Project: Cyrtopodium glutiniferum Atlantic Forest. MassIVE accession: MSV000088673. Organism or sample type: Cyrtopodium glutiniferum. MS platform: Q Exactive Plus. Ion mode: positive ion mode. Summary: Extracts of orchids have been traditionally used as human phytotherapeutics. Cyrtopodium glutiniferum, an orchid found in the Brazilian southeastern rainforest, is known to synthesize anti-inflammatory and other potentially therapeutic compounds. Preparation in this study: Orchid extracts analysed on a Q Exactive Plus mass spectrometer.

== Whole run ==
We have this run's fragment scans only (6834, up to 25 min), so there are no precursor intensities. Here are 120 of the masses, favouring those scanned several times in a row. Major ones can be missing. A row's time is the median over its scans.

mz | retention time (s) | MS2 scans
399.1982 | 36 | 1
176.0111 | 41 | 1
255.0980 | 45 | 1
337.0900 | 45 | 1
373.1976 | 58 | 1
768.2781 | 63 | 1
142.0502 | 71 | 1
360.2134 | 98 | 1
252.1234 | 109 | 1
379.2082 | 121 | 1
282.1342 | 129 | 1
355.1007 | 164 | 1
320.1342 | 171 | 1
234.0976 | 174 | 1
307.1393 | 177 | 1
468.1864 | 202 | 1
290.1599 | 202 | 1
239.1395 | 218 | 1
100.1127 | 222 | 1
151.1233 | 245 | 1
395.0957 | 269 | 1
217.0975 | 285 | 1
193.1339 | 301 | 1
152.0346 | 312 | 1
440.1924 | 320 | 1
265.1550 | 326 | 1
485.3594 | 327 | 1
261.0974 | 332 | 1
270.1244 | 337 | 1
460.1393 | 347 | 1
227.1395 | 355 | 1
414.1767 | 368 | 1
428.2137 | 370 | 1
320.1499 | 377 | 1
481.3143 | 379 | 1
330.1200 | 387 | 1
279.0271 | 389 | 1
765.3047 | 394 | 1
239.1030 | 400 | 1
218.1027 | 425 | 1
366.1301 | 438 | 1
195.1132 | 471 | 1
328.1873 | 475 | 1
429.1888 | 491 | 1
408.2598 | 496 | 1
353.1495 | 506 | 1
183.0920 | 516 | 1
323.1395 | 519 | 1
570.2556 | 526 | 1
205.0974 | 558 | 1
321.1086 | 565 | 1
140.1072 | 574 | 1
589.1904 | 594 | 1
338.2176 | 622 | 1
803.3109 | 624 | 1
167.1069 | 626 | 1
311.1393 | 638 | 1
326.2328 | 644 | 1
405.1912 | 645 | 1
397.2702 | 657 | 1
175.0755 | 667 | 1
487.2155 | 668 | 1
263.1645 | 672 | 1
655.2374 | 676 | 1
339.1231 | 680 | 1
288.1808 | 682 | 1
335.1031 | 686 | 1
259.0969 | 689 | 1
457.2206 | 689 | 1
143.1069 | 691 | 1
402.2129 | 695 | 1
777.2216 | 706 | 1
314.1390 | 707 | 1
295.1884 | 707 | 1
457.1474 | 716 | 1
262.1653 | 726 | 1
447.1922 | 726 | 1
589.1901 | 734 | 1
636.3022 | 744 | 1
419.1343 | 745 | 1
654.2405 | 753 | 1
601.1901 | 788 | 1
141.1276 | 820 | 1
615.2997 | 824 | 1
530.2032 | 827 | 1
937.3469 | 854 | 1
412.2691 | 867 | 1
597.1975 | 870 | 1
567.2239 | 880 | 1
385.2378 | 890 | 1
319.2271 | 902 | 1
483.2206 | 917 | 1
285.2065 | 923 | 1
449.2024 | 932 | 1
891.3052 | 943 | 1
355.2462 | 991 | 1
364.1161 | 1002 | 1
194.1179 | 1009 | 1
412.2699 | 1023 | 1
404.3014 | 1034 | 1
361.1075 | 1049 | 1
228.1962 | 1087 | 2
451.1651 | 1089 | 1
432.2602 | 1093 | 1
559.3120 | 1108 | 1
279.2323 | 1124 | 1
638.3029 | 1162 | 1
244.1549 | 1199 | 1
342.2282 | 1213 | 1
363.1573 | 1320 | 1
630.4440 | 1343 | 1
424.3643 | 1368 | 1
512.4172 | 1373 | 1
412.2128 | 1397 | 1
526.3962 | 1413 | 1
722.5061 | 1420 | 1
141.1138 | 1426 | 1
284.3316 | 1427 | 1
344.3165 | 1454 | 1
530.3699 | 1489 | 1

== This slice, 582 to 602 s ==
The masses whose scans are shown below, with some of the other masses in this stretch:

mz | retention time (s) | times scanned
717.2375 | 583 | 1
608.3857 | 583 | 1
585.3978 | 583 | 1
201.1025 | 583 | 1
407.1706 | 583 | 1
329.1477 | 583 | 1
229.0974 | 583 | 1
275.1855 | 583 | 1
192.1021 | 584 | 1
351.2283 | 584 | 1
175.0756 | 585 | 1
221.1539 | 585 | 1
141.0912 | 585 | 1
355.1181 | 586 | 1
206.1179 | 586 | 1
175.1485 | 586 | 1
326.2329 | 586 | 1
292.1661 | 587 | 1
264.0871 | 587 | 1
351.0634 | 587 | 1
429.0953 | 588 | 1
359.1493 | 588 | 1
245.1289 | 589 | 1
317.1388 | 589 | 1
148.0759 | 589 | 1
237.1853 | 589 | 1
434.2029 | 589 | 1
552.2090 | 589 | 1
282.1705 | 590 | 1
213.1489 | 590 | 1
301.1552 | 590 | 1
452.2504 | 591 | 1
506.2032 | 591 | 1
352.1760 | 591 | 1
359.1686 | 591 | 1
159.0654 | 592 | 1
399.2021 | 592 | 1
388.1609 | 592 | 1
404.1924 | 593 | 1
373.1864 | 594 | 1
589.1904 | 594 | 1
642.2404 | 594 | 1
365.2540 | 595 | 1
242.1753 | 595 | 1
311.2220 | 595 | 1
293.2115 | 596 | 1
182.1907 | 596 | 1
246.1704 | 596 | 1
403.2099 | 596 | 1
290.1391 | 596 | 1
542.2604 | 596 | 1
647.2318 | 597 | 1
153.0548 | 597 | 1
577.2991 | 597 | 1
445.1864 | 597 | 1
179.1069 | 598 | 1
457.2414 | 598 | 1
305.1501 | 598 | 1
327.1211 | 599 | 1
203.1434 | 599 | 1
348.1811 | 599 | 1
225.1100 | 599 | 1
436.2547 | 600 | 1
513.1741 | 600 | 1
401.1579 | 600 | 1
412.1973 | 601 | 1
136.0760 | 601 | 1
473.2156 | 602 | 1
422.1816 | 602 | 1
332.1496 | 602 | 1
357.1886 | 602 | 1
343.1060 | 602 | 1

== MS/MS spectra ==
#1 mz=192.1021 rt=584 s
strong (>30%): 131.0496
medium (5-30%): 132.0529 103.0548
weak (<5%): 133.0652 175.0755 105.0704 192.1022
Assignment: The ion is C11H14NO2+.
Fragment ions:
- 103.0548 C8H7+ (C3H7NO2 lost)
- 131.0496 C9H7O+ (C2H7NO lost)
- 192.1022 C11H14NO2+ precursor

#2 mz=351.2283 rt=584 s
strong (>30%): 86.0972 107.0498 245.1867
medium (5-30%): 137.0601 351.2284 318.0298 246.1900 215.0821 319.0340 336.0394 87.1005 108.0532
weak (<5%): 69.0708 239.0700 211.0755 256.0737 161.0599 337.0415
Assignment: Likely formula C19H30N2O4 ([M+H]+, ion C19H31N2O4+). Class: Carboxylic acids and derivatives.
Fragment ions:
- 69.0708 C5H9+
- 86.0972 C5H12N+
- 107.0498 C7H7O+
- 137.0601 C8H9O2+
- 245.1867 C12H25N2O3+
- 351.2284 C19H31N2O4+ precursor

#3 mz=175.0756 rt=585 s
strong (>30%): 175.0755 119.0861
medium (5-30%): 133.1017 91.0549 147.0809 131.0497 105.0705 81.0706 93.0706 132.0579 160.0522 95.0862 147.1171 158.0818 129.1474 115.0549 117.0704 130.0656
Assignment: The ion is C11H11O2+.
Fragment ions:
- 91.0549 C7H7+ (C4H4O2 lost)
- 93.0706 C7H9+ (C4H2O2 lost)
- 105.0705 C8H9+ (C3H2O2 lost)
- 115.0549 C9H7+ (C2H4O2 lost)
- 117.0704 C9H9+ (C2H2O2 lost)
- 119.0861 C9H11+ (C2O2 lost)
- 131.0497 C9H7O+ (C2H4O lost)
- 132.0579 C9H8O+•
- 147.0809 C10H11O+ (CO lost)
- 160.0522 C10H8O2+•
- 175.0755 C11H11O2+ precursor

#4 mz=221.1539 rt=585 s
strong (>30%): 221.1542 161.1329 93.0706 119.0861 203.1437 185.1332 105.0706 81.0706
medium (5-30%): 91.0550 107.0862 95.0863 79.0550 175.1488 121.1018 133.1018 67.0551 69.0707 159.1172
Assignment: The ion is C14H21O2+.
Fragment ions:
- 67.0551 C5H7+
- 69.0707 C5H9+
- 79.0550 C6H7+
- 81.0706 C6H9+
- 91.0550 C7H7+
- 93.0706 C7H9+
- 95.0863 C7H11+
- 105.0706 C8H9+
- 107.0862 C8H11+
- 119.0861 C9H11+
- 121.1018 C9H13+
- 133.1018 C10H13+ (C4H8O2 lost)
- 159.1172 C12H15+ (C2H6O2 lost)
- 161.1329 C12H17+ (C2H4O2 lost)
- 175.1488 C13H19+ (CH2O2 lost)
- 185.1332 C14H17+ (2 H2O lost)
- 203.1437 C14H19O+ (H2O lost)
- 221.1542 C14H21O2+ precursor

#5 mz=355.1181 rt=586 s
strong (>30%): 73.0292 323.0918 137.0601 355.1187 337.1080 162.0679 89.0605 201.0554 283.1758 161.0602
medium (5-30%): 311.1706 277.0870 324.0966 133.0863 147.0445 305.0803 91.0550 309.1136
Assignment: The ion is C20H19O6+.
Ranked candidates:
- COc1cc(C2Oc3c(OC)cc(C=CC=O)cc3C2C=O)ccc1O as [M+H]+: 10%
- COC(=O)C=Cc1ccc2c(c1)OC(CO)C(c1ccc(O)c(OC)c1)O2 as [M+H-H2O]+: 8%
- not listed: 82%
Fragment ions:
- 73.0292 C3H5O2+
- 89.0605 C4H9O2+
- 91.0550 C7H7+
- 137.0601 C8H9O2+
- 147.0445 C9H7O2+
- 161.0602 C10H9O2+
- 162.0679 C10H10O2+•
- 201.0554 C12H9O3+
- 277.0870 C18H13O3+ (C2H6O3 lost)
- 309.1136 C19H17O4+ (CH2O2 lost)
- 337.1080 C20H17O5+ (H2O lost)
- 355.1187 C20H19O6+ precursor

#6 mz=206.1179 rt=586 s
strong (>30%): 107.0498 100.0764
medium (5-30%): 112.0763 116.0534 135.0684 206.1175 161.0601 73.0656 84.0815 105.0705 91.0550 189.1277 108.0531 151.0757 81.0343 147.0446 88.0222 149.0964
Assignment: Likely formula C12H15NO2 ([M+H]+, ion C12H16NO2+).
Fragment ions:
- 73.0656 C4H9O+
- 81.0343 C5H5O+
- 84.0815 C5H10N+
- 91.0550 C7H7+
- 100.0764 C5H10NO+
- 105.0705 C8H9+
- 107.0498 C7H7O+ (C5H9NO lost)
- 112.0763 C6H10NO+ (C6H6O lost)
- 135.0684 C8H9NO+•
- 147.0446 C9H7O2+ (C3H9N lost)
- 149.0964 C10H13O+ (C2H3NO lost)
- 151.0757 C9H11O2+ (C3H5N lost)
- 161.0601 C10H9O2+ (C2H7N lost)
- 206.1175 C12H16NO2+ precursor

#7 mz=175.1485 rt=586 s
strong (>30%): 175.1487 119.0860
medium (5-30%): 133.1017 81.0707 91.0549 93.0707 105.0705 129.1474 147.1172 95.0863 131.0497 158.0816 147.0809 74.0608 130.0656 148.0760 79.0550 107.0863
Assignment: The ion is C13H19+.
Fragment ions:
- 79.0550 C6H7+ (C7H12 lost)
- 81.0707 C6H9+ (C7H10 lost)
- 91.0549 C7H7+ (C6H12 lost)
- 93.0707 C7H9+ (C6H10 lost)
- 95.0863 C7H11+ (C6H8 lost)
- 105.0705 C8H9+ (C5H10 lost)
- 107.0863 C8H11+ (C5H8 lost)
- 119.0860 C9H11+ (C4H8 lost)
- 133.1017 C10H13+ (C3H6 lost)
- 147.1172 C11H15+ (C2H4 lost)
- 175.1487 C13H19+ precursor

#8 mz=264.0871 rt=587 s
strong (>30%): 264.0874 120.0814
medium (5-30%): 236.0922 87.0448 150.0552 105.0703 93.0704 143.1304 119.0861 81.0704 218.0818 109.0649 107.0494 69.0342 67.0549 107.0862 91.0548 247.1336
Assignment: The ion is C13H14NO5+.
Fragment ions:
- 67.0549 C5H7+
- 69.0342 C4H5O+
- 81.0704 C6H9+
- 87.0448 C4H7O2+
- 91.0548 C7H7+
- 93.0704 C7H9+
- 105.0703 C8H9+
- 107.0494 C7H7O+
- 107.0862 C8H11+
- 109.0649 C7H9O+
- 119.0861 C9H11+
- 120.0814 C8H10N+
- 150.0552 C8H8NO2+
- 218.0818 C12H12NO3+ (CH2O2 lost)
- 236.0922 C12H14NO4+ (CO lost)
- 264.0874 C13H14NO5+ precursor

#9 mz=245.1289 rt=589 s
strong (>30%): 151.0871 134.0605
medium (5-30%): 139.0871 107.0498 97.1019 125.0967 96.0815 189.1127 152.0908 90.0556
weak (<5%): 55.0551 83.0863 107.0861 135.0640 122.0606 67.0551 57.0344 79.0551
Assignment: Likely formula C14H16N2O2 ([M+H]+, ion C14H17N2O2+).
Fragment ions:
- 55.0551 C4H7+
- 90.0556 C3H8NO2+
- 96.0815 C6H10N+
- 97.1019 C7H13+
- 107.0498 C7H7O+
- 125.0967 C8H13O+
- 134.0605 C8H8NO+
- 139.0871 C7H11N2O+
- 151.0871 C8H11N2O+ (C6H6O lost)

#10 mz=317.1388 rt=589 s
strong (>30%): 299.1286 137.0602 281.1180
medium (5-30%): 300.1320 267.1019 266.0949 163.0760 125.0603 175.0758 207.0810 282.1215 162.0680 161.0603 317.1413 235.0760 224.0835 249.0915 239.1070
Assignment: The ion is C18H21O5+.
Fragment ions:
- 125.0603 C7H9O2+
- 137.0602 C8H9O2+
- 161.0603 C10H9O2+
- 163.0760 C10H11O2+
- 175.0758 C11H11O2+
- 207.0810 C15H11O+
- 235.0760 C16H11O2+
- 239.1070 C16H15O2+ (C2H6O3 lost)
- 249.0915 C17H13O2+
- 266.0949 C17H14O3+•
- 267.1019 C17H15O3+
- 281.1180 C18H17O3+ (2 H2O lost)
- 299.1286 C18H19O4+ (H2O lost)
- 317.1413 C18H21O5+ precursor

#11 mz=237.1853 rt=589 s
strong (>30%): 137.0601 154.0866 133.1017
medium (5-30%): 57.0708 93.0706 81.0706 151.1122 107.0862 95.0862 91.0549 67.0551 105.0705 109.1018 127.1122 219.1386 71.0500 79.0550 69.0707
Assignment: The ion is C15H25O2+.
Fragment ions:
- 57.0708 C4H9+
- 67.0551 C5H7+
- 69.0707 C5H9+
- 71.0500 C4H7O+
- 79.0550 C6H7+
- 81.0706 C6H9+
- 91.0549 C7H7+
- 93.0706 C7H9+
- 95.0862 C7H11+
- 105.0705 C8H9+
- 107.0862 C8H11+
- 109.1018 C8H13+
- 127.1122 C8H15O+
- 133.1017 C10H13+
- 137.0601 C8H9O2+
- 151.1122 C10H15O+ (C5H10O lost)

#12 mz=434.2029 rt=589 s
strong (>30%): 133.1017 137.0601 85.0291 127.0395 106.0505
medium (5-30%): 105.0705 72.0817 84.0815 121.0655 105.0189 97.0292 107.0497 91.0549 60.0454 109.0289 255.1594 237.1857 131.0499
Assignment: The ion is C19H32NO10+.
Fragment ions:
- 85.0291 C4H5O2+
- 91.0549 C7H7+
- 97.0292 C5H5O2+
- 105.0189 C3H5O4+
- 105.0705 C8H9+
- 107.0497 C7H7O+
- 109.0289 C6H5O2+
- 121.0655 C8H9O+
- 127.0395 C6H7O3+
- 131.0499 C9H7O+
- 133.1017 C10H13+
- 137.0601 C8H9O2+
- 237.1857 C15H25O2+
- 255.1594 C14H23O4+

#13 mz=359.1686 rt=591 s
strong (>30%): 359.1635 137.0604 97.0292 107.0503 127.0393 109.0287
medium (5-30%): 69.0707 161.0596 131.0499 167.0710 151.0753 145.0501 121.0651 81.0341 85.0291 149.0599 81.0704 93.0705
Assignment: Small ions: 145.0501 C6H9O4+, 137.0604 C8H9O2+, 127.0393 C6H7O3+, 121.0651 C8H9O+, 109.0287 C6H5O2+, 97.0292 C5H5O2+, 93.0705 C7H9+, 85.0291 C4H5O2+, 81.0704 C6H9+, 81.0341 C5H5O+, 69.0707 C5H9+.

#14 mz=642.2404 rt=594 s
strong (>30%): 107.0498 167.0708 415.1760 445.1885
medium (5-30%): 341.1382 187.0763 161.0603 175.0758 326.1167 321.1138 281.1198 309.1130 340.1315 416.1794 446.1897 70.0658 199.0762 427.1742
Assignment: Likely Bletilloside A, COc1cc(C=CC(=O)OCc2ccc(OC3OC(CO)C(O)C(O)C3O)cc2)ccc1OC1OC(CO)C(O)C(O)C1O or a close isomer (C29H36O15, [M+NH4]+).
Ranked candidates for C29H36O15 [M+NH4]+:
- Bletilloside A, COc1cc(C=CC(=O)OCc2ccc(OC3OC(CO)C(O)C(O)C3O)cc2)ccc1OC1OC(CO)C(O)C(O)C1O: 27%
- not listed: 73%
Fragment ions:
- 107.0498 C7H7O+
- 161.0603 C10H9O2+
- 167.0708 C9H11O3+
- 175.0758 C11H11O2+
- 187.0763 C12H11O2+
- 199.0762 C13H11O2+
- 309.1130 C19H17O4+
- 321.1138 C20H17O4+
- 326.1167 C19H18O5+•
- 340.1315 C20H20O5+•
- 415.1760 C23H27O7+
- 445.1885 C24H29O8+

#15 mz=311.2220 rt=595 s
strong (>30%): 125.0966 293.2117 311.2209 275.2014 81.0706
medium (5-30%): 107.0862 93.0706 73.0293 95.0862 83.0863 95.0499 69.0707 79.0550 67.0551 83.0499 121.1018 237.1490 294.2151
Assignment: The ion is C18H31O4+.
Fragment ions:
- 67.0551 C5H7+
- 69.0707 C5H9+
- 73.0293 C3H5O2+
- 79.0550 C6H7+
- 81.0706 C6H9+
- 83.0499 C5H7O+
- 83.0863 C6H11+
- 93.0706 C7H9+
- 95.0499 C6H7O+
- 95.0862 C7H11+
- 107.0862 C8H11+
- 121.1018 C9H13+
- 125.0966 C8H13O+
- 237.1490 C14H21O3+ (C4H10O lost)
- 275.2014 C18H27O2+ (2 H2O lost)
- 293.2117 C18H29O3+ (H2O lost)
- 311.2209 C18H31O4+ precursor

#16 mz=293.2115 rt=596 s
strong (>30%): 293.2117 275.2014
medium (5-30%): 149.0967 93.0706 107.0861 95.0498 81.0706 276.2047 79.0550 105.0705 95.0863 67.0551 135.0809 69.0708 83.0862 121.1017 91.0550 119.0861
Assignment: The ion is C18H29O3+. Class: Fatty Acyls.
Fragment ions:
- 67.0551 C5H7+
- 69.0708 C5H9+
- 79.0550 C6H7+
- 81.0706 C6H9+
- 83.0862 C6H11+
- 91.0550 C7H7+
- 93.0706 C7H9+
- 95.0498 C6H7O+
- 95.0863 C7H11+
- 105.0705 C8H9+
- 107.0861 C8H11+
- 119.0861 C9H11+
- 121.1017 C9H13+
- 135.0809 C9H11O+
- 149.0967 C10H13O+
- 275.2014 C18H27O2+ (H2O lost)
- 293.2117 C18H29O3+ precursor

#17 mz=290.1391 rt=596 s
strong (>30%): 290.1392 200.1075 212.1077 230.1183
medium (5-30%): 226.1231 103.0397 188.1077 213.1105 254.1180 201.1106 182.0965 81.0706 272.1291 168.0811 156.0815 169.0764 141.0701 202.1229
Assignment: The ion is C16H20NO4+.
Fragment ions:
- 81.0706 C6H9+
- 103.0397 C4H7O3+
- 141.0701 C11H9+
- 156.0815 C11H10N+
- 168.0811 C12H10N+
- 182.0965 C13H12N+
- 188.1077 C12H14NO+
- 200.1075 C13H14NO+ (C3H6O3 lost)
- 202.1229 C13H16NO+ (C3H4O3 lost)
- 212.1077 C14H14NO+ (C2H6O3 lost)
- 226.1231 C15H16NO+ (CH2O2 + H2O lost)
- 230.1183 C14H16NO2+ (C2H4O2 lost)
- 254.1180 C16H16NO2+ (2 H2O lost)
- 272.1291 C16H18NO3+ (H2O lost)
- 290.1392 C16H20NO4+ precursor

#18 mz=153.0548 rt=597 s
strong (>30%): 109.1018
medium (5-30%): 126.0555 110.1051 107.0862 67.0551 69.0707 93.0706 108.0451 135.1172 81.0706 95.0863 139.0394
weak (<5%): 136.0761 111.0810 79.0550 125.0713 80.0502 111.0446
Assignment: Tentative composition C8H9O3+. Some main peaks are unassigned, so the spectrum may be mixed.

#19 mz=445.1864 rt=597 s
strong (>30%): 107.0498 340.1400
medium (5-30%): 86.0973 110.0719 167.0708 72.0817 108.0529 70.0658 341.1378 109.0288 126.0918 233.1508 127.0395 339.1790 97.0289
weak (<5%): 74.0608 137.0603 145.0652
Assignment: Small ions: 127.0395 C6H7O3+, 126.0918 C7H12NO+, 110.0719 C5H8N3+, 109.0288 C6H5O2+, 107.0498 C7H7O+, 97.0289 C5H5O2+, 86.0973 C5H12N+, 70.0658 C4H8N+.

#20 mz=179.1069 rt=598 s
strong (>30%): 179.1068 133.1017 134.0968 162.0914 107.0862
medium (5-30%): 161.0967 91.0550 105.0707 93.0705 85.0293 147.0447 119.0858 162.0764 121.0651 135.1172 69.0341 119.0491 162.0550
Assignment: Likely formula C11H14O2 ([M+H]+, ion C11H15O2+).
Fragment ions:
- 69.0341 C4H5O+
- 85.0293 C4H5O2+ (C7H10 lost)
- 91.0550 C7H7+ (C4H8O2 lost)
- 93.0705 C7H9+ (C4H6O2 lost)
- 105.0707 C8H9+ (C3H6O2 lost)
- 107.0862 C8H11+ (C3H4O2 lost)
- 119.0491 C8H7O+ (C3H8O lost)
- 119.0858 C9H11+ (C2H4O2 lost)
- 121.0651 C8H9O+ (C3H6O lost)
- 133.1017 C10H13+ (CH2O2 lost)
- 135.1172 C10H15+ (CO2 lost)
- 161.0967 C11H13O+ (H2O lost)
- 179.1068 C11H15O2+ precursor

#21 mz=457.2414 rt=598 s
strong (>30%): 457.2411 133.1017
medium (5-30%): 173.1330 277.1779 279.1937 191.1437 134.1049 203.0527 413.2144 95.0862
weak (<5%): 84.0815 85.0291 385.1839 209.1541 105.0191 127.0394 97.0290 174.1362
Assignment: Precursor loses C6H12O6 to 277.1779. Small ions: 173.1330 C13H17+, 133.1017 C10H13+, 127.0394 C6H7O3+, 105.0191 C3H5O4+, 97.0290 C5H5O2+, 95.0862 C7H11+, 85.0291 C4H5O2+, 84.0815 C5H10N+.

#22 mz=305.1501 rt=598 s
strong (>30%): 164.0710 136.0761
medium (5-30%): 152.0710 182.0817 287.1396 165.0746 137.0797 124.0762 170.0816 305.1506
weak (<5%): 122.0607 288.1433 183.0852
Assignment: The ion is C16H21N2O4+. Class: Pyridines and derivatives.
Fragment ions:
- 124.0762 C7H10NO+
- 136.0761 C8H10NO+
- 152.0710 C8H10NO2+
- 164.0710 C9H10NO2+
- 170.0816 C8H12NO3+
- 182.0817 C9H12NO3+
- 287.1396 C16H19N2O3+ (H2O lost)
- 305.1506 C16H21N2O4+ precursor

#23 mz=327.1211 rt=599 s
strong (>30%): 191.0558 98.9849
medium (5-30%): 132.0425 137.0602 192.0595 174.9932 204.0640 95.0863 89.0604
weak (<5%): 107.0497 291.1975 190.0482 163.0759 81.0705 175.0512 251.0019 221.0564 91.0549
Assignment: Tentative composition C14H24KO6+. This ion alone may not settle the call.
Fragment ions:
- 89.0604 C4H9O2+
- 95.0863 C7H11+
- 98.9849 C2H4KO2+
- 107.0497 C7H7O+
- 137.0602 C8H9O2+
- 163.0759 C10H11O2+
- 191.0558 C7H11O6+

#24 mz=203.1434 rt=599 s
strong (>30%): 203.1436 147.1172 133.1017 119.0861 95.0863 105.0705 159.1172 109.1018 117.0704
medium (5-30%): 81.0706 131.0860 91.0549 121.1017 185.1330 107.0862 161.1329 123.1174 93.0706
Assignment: The ion is C14H19O+.
Fragment ions:
- 81.0706 C6H9+
- 91.0549 C7H7+
- 93.0706 C7H9+
- 95.0863 C7H11+
- 105.0705 C8H9+ (C6H10O lost)
- 107.0862 C8H11+ (C6H8O lost)
- 109.1018 C8H13+ (C6H6O lost)
- 117.0704 C9H9+ (C5H10O lost)
- 119.0861 C9H11+ (C5H8O lost)
- 121.1017 C9H13+ (C5H6O lost)
- 123.1174 C9H15+ (C5H4O lost)
- 131.0860 C10H11+ (C4H8O lost)
- 133.1017 C10H13+ (C4H6O lost)
- 147.1172 C11H15+ (C3H4O lost)
- 159.1172 C12H15+ (C2H4O lost)
- 161.1329 C12H17+ (C2H2O lost)
- 185.1330 C14H17+ (H2O lost)
- 203.1436 C14H19O+ precursor

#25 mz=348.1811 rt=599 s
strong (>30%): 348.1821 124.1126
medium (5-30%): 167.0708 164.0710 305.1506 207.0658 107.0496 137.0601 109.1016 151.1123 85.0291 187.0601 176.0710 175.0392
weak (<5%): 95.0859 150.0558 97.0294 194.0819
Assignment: Likely formula C19H25NO5 ([M+H]+, ion C19H26NO5+).
Fragment ions:
- 85.0291 C4H5O2+
- 95.0859 C7H11+
- 97.0294 C5H5O2+
- 107.0496 C7H7O+
- 109.1016 C8H13+
- 124.1126 C8H14N+
- 137.0601 C8H9O2+
- 150.0558 C8H8NO2+
- 151.1123 C10H15O+
- 164.0710 C9H10NO2+
- 167.0708 C9H11O3+
- 175.0392 C10H7O3+
- 176.0710 C10H10NO2+
- 187.0601 C8H11O5+
- 194.0819 C10H12NO3+
- 207.0658 C11H11O4+
- 348.1821 C19H26NO5+ precursor

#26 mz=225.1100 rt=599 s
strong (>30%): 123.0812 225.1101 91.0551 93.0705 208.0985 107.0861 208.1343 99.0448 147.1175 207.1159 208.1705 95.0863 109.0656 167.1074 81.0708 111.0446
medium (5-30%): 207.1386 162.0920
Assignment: Tentative composition C10H18NaO4+. This spectrum alone may not be enough to confirm it.
Fragment ions:
- 81.0708 C6H9+
- 91.0551 C7H7+
- 93.0705 C7H9+
- 95.0863 C7H11+
- 99.0448 C5H7O2+
- 107.0861 C8H11+
- 109.0656 C7H9O+
- 111.0446 C6H7O2+
- 123.0812 C8H11O+
- 167.1074 C10H15O2+
- 225.1101 C10H18NaO4+ precursor

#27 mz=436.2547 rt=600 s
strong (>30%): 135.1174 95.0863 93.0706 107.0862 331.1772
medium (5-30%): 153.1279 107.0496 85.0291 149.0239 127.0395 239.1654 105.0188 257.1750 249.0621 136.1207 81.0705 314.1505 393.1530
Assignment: Likely formula C20H34O9 ([M+NH4]+, ion C20H38NO9+).
Fragment ions:
- 81.0705 C6H9+
- 85.0291 C4H5O2+
- 93.0706 C7H9+
- 95.0863 C7H11+
- 105.0188 C3H5O4+
- 107.0496 C7H7O+
- 107.0862 C8H11+
- 127.0395 C6H7O3+
- 135.1174 C10H15+
- 149.0239 C8H5O3+
- 153.1279 C10H17O+
- 239.1654 C14H23O3+
- 249.0621 C9H13O8+
- 331.1772 C16H27O7+

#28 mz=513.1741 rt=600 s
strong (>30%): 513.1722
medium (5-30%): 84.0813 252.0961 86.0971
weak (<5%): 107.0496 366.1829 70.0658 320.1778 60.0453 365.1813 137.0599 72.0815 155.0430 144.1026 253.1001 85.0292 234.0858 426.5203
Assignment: Small ions: 144.1026 C7H14NO2+, 107.0496 C7H7O+, 86.0971 C5H12N+, 85.0292 C4H5O2+, 84.0813 C5H10N+, 72.0815 C4H10N+, 70.0658 C4H8N+.

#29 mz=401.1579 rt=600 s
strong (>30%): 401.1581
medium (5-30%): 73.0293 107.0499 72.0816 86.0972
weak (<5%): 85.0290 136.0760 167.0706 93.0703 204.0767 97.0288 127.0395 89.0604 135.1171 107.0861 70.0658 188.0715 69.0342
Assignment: Small ions: 136.0760 C8H10NO+, 135.1171 C10H15+, 127.0395 C6H7O3+, 107.0861 C8H11+, 107.0499 C7H7O+, 97.0288 C5H5O2+, 93.0703 C7H9+, 89.0604 C4H9O2+, 86.0972 C5H12N+, 85.0290 C4H5O2+, 72.0816 C4H10N+, 70.0658 C4H8N+, 69.0342 C4H5O+.

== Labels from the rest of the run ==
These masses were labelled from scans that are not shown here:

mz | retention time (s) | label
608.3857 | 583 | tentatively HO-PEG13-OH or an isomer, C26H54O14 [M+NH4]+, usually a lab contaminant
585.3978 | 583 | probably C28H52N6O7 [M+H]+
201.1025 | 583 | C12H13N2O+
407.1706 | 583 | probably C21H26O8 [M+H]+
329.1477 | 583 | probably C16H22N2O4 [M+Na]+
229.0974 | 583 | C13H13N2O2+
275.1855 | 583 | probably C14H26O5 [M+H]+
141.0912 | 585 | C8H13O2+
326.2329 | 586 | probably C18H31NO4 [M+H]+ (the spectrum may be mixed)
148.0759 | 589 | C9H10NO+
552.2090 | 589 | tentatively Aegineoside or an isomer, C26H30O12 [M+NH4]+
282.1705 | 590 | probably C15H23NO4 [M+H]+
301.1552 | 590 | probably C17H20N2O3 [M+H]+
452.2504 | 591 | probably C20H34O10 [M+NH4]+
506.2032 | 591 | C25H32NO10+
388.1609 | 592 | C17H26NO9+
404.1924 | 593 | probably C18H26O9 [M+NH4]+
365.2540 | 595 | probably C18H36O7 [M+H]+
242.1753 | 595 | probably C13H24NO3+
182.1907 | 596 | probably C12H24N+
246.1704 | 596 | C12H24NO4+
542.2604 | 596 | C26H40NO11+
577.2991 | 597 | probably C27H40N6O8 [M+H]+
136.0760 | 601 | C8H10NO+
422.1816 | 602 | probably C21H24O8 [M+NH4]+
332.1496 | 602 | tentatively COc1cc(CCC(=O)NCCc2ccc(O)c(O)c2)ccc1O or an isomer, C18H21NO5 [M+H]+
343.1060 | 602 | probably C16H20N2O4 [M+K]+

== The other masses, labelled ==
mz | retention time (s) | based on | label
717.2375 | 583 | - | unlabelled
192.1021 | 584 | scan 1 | C11H14NO2+
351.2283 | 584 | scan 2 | probably C19H30N2O4 [M+H]+
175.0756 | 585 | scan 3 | C11H11O2+
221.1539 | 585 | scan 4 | C14H21O2+
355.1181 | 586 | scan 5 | C20H19O6+
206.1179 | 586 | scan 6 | probably C12H15NO2 [M+H]+
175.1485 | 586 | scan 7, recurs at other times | C13H19+ (perhaps background, or a peak's tail)
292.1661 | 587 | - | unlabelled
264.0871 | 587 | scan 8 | C13H14NO5+
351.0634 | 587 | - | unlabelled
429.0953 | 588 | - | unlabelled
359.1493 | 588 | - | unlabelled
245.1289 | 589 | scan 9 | probably C14H16N2O2 [M+H]+
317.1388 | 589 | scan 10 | C18H21O5+
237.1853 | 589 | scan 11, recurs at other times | C15H25O2+ (perhaps background, or a peak's tail)
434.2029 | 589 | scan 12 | C19H32NO10+
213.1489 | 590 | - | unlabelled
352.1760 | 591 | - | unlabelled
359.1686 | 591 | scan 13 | unlabelled
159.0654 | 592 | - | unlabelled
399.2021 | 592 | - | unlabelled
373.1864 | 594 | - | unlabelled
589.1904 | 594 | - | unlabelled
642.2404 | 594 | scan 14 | likely Bletilloside A or an isomer, C29H36O15 [M+NH4]+
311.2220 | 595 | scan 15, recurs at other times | C18H31O4+ (perhaps background, or a peak's tail)
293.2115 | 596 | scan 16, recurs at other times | C18H29O3+ (perhaps background, or a peak's tail)
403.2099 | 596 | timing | probably [M+K]+ of the molecule that gives 365.2540 (C18H36O7)
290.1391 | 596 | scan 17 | C16H20NO4+
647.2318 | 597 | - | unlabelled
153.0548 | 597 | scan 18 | tentatively C8H9O3+ (the spectrum may be mixed)
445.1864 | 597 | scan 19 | unlabelled
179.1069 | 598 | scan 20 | probably C11H14O2 [M+H]+
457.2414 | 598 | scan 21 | unlabelled
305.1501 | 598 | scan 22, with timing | probably [M+H]+ of the molecule that gives 343.1060 (C16H20N2O4)
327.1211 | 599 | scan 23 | tentatively C14H24KO6+
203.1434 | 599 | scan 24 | C14H19O+
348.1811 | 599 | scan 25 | probably C19H25NO5 [M+H]+
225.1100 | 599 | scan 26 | tentatively C10H18NaO4+
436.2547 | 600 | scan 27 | probably C20H34O9 [M+NH4]+
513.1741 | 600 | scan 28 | unlabelled
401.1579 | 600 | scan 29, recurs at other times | unlabelled (perhaps background, or a peak's tail)
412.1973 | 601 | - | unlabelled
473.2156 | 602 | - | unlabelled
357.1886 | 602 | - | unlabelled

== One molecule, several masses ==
- At 595 s, 2 masses probably come from one molecule, C18H36O7: 365.2540 [M+H]+ and 403.2099 [M+K]+.
- At 602 s, 2 masses probably come from one molecule, C16H20N2O4: 343.1060 [M+K]+ and 305.1501 [M+H]+.